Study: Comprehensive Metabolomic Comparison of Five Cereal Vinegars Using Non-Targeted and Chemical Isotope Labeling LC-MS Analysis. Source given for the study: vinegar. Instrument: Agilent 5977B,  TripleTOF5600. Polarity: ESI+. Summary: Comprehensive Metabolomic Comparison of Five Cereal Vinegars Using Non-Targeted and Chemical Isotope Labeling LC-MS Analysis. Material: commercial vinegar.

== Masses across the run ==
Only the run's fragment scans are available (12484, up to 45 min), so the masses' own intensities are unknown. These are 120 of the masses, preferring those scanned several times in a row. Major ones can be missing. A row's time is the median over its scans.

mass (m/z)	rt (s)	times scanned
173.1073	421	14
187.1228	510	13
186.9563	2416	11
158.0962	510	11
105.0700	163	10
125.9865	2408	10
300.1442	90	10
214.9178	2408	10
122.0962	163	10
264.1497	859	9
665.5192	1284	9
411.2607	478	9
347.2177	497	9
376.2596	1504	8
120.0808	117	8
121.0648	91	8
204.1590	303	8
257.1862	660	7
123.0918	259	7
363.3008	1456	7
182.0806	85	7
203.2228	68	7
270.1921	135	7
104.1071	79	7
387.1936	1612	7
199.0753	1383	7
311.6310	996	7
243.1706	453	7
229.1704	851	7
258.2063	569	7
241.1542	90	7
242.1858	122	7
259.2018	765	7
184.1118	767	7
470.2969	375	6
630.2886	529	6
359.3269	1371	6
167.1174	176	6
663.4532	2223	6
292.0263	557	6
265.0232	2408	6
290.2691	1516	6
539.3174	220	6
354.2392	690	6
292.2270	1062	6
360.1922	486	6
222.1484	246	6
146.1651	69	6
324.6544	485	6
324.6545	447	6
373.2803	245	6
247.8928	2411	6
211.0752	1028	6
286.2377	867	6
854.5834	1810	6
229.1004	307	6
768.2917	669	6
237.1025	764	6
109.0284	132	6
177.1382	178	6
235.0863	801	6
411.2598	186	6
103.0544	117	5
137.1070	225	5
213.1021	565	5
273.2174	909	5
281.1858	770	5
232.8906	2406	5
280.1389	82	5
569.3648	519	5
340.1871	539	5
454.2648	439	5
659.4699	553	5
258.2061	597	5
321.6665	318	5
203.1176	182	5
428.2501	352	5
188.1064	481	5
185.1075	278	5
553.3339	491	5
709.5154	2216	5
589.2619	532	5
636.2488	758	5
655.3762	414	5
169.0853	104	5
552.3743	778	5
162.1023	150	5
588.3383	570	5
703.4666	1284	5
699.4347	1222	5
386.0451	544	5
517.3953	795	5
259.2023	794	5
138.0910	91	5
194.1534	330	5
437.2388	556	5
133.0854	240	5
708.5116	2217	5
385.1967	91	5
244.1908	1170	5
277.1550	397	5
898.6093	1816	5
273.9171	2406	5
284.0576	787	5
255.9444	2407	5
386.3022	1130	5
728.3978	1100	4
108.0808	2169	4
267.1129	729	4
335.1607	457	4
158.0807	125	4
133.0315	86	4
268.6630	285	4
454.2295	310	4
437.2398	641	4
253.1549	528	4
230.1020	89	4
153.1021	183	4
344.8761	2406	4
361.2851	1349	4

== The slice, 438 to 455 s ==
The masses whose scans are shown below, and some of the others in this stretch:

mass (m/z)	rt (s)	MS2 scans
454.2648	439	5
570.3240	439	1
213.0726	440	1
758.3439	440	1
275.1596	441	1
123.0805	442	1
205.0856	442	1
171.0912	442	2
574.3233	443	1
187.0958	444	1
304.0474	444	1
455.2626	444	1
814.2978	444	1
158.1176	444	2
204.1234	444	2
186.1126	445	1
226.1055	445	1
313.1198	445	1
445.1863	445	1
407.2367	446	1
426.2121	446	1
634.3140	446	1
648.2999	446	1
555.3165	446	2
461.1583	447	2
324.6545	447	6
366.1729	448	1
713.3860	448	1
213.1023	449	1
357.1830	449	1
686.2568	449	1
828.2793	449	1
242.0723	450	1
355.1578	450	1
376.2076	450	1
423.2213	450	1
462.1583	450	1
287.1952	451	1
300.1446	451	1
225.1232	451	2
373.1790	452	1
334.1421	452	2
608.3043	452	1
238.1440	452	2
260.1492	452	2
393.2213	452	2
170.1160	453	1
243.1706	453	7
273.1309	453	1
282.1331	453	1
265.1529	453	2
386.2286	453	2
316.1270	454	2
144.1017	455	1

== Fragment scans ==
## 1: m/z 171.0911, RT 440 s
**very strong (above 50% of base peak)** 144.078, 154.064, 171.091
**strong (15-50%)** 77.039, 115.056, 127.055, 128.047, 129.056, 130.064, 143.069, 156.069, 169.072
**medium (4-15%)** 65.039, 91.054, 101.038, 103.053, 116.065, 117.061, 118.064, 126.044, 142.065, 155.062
Precursor loses NH3 to 154.064. Best ion formula, uncertain: C11H11N2+. The call may need more than this one scan.

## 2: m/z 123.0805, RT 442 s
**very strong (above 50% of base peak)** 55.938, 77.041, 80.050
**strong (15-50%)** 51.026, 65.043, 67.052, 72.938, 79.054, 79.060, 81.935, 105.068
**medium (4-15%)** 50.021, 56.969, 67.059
Ion C8H11O+, likely [M+H]+ of C8H10O; structure open. Much of the strong signal is not assigned to this ion.

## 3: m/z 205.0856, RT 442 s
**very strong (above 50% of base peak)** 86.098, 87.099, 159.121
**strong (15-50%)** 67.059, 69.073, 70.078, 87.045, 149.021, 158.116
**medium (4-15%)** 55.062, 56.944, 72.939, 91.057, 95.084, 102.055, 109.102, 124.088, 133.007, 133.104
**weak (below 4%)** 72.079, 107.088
Fragments with one fitting formula: 87.045 C4H7O2+.

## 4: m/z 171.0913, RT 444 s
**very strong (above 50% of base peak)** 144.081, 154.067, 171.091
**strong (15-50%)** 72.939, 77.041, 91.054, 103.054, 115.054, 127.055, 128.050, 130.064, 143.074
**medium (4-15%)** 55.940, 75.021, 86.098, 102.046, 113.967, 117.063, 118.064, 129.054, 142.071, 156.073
Precursor loses HCN to 144.081. Best ion formula, uncertain: C11H11N2+. The call may need more than this one scan. Estimated probability 0.84.

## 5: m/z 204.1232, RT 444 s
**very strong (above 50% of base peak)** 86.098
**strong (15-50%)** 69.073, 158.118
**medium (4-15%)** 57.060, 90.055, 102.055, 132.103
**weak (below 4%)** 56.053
Precursor loses CH2O2 to 158.118. Best ion formula, uncertain: C9H18NO4+. Another ion of the same compound would help confirm this. Much of the strong signal is not assigned to this ion.

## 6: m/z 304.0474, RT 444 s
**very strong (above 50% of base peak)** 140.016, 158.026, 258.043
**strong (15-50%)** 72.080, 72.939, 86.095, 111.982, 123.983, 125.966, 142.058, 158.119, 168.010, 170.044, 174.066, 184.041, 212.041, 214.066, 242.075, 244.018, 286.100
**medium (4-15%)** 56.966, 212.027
Precursor loses CH2O2 to 258.043. Fragments with one fitting formula: 72.080 C4H10N+.

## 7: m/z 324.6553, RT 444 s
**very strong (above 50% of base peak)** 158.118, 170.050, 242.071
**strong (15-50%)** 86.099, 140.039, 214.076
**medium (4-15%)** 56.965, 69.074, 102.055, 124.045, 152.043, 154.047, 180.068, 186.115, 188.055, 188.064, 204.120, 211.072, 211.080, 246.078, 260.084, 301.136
Fragments with one fitting formula: 102.055 C4H8NO2+.

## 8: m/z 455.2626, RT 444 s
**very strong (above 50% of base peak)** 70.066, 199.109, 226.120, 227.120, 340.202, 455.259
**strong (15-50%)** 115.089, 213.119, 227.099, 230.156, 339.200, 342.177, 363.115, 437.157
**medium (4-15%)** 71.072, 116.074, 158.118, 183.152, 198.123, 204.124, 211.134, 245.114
Fragments with one fitting formula: 70.066 C4H8N+.

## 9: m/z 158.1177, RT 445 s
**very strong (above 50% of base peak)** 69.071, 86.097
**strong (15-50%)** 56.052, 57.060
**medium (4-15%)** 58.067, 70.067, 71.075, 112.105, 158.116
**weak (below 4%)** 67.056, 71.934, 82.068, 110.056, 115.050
Ion C8H16NO2+, likely [M+H]+ of C8H15NO2; structure open. Estimated probability 0.72.

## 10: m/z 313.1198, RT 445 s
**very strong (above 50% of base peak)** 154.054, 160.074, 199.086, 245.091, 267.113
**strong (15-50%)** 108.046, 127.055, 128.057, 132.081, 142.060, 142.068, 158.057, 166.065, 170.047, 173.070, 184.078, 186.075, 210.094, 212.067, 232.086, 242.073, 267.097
Precursor loses CH2O2 to 267.113, C5H7NO3 to 184.078. Fragments with one fitting formula: 132.081 C9H10N+, 127.055 C10H7+.

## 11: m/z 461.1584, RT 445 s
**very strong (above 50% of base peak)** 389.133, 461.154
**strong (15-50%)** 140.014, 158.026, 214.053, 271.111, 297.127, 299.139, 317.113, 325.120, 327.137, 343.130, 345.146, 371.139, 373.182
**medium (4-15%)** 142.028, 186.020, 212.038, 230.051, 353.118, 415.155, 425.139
Precursor loses 2 H2O to 425.139, CH2O2 to 415.155. Formula candidates: C19H29N2O9S+ 0.32.

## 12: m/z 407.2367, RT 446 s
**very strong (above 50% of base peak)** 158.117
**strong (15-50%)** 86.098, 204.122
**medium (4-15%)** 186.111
Ion C18H35N2O8+, likely [2M+H]+ of C9H17NO4; structure open. Another ion of the same compound would help confirm this. Estimated probability 0.77.

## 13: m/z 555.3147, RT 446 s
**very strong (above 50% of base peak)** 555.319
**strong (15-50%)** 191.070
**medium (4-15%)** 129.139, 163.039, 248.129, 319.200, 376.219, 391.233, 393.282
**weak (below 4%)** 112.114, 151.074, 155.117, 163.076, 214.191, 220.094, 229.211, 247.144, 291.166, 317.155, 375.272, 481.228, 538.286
Precursor loses NH3 to 538.286. Ion C30H43N4O6+, likely [M+H]+ of C30H42N4O6; structure open. Estimated probability 0.90.

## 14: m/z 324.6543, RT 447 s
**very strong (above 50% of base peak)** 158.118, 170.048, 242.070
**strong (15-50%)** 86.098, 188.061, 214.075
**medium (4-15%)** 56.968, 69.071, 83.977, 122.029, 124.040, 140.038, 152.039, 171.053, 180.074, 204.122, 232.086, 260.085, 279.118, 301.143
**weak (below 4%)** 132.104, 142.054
Fragments with one fitting formula: 69.071 C5H9+.

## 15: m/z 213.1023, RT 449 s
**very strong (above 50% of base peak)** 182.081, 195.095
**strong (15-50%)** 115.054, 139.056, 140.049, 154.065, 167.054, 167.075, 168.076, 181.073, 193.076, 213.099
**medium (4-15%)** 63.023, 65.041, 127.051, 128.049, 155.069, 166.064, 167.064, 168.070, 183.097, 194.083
Composition C13H13N2O+; not identified further. This scan alone may not settle the call.

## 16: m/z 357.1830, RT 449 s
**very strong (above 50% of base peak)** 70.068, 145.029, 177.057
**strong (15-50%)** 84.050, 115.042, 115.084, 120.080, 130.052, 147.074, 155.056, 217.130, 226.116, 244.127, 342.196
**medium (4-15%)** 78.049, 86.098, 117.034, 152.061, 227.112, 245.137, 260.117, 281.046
Fragments with one fitting formula: 86.098 C5H12N+.

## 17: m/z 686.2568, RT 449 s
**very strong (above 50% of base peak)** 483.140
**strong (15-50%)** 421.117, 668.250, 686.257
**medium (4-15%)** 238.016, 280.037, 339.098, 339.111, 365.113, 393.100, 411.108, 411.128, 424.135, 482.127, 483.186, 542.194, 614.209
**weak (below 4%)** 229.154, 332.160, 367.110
Precursor loses H2O to 668.250. Formula candidates: C26H44N3O18+ 0.18.

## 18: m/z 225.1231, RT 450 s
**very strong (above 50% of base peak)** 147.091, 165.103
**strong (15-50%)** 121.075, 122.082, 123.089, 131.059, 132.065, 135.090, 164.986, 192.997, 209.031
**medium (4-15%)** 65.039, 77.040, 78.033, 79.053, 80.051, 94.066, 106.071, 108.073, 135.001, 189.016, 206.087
Precursor loses C2H4O2 to 165.103. Best ion formula, uncertain: C11H17N2O3+. Another ion of the same compound would help confirm this. Estimated probability 0.72.

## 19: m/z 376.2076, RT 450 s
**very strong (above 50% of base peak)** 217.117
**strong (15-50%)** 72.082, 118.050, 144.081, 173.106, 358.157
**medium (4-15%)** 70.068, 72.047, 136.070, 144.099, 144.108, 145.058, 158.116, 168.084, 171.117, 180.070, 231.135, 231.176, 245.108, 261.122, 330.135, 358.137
Best ion formula, uncertain: C16H30N3O7+.

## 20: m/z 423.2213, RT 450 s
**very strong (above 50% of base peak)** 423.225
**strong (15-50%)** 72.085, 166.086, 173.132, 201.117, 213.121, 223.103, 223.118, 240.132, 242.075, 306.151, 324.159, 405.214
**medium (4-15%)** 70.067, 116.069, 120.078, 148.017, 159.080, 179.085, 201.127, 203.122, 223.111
Best ion formula, uncertain: C20H31N4O6+. Estimated probability 0.57.

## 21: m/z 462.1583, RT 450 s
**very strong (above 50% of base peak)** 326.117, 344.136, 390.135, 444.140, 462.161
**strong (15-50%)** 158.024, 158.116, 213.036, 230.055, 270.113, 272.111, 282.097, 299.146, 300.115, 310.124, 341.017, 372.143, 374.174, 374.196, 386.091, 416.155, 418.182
Precursor loses CH2O2 to 416.155, C6H12O6 to 282.097.

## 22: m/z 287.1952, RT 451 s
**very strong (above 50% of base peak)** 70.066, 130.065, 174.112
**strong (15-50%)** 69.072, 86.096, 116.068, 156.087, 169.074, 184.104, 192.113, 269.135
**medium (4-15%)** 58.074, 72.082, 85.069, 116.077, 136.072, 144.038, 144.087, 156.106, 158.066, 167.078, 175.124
Fragments with one fitting formula: 86.096 C5H12N+.

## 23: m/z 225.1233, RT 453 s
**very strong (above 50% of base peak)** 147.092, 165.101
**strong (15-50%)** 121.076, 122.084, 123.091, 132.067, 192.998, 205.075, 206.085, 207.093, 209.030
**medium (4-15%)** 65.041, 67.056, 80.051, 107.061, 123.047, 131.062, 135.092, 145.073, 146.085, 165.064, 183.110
Ion C11H17N2O3+, likely [M+H]+ of C11H16N2O3; structure open. Estimated probability 0.97. Class: Diazines.

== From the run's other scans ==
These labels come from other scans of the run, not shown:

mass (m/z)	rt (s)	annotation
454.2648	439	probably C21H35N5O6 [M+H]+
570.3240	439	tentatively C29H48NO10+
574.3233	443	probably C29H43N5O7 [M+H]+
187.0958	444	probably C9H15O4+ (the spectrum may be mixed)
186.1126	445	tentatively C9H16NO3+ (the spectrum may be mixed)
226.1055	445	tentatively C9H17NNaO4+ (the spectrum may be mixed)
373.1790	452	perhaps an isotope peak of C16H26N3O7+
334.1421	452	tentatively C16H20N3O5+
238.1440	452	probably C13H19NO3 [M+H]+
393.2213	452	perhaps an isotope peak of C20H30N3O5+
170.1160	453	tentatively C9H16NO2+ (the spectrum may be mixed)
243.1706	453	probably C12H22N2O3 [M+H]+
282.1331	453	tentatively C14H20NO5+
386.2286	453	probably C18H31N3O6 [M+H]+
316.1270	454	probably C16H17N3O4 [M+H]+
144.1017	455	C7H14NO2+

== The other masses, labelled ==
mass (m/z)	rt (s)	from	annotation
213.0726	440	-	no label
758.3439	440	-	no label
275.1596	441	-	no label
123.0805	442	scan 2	probably C8H10O [M+H]+ (the spectrum may be mixed)
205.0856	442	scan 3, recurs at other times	no label (perhaps background, or a peak's tail)
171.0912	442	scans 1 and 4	tentatively C11H11N2+
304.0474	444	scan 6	no label
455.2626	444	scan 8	no label
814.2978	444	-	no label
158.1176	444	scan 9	probably C8H15NO2 [M+H]+
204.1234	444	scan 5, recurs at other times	tentatively C9H18NO4+ (the spectrum may be mixed) (perhaps background, or a peak's tail)
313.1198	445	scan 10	no label
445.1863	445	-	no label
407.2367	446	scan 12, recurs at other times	probably C9H17NO4 [2M+H]+ (perhaps background, or a peak's tail)
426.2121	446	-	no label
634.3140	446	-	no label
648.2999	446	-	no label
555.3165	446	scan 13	probably C30H42N4O6 [M+H]+
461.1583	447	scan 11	no label
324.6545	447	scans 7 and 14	no label
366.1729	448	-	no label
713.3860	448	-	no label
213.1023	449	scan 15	probably C13H13N2O+
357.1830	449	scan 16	no label
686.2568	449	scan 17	no label
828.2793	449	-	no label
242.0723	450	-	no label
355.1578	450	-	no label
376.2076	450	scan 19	tentatively C16H30N3O7+
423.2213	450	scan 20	tentatively C20H31N4O6+
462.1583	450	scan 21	no label
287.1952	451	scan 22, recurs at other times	no label (perhaps background, or a peak's tail)
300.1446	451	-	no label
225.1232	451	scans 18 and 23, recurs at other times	probably C11H16N2O3 [M+H]+ (perhaps background, or a peak's tail)
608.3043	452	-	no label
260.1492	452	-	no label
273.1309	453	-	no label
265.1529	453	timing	probably [M+Na]+ of the molecule that gives 243.1706 (C12H22N2O3)

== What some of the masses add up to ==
- At 453 s, 2 masses probably come from one molecule, C12H22N2O3: 243.1706 [M+H]+ and 265.1529 [M+Na]+.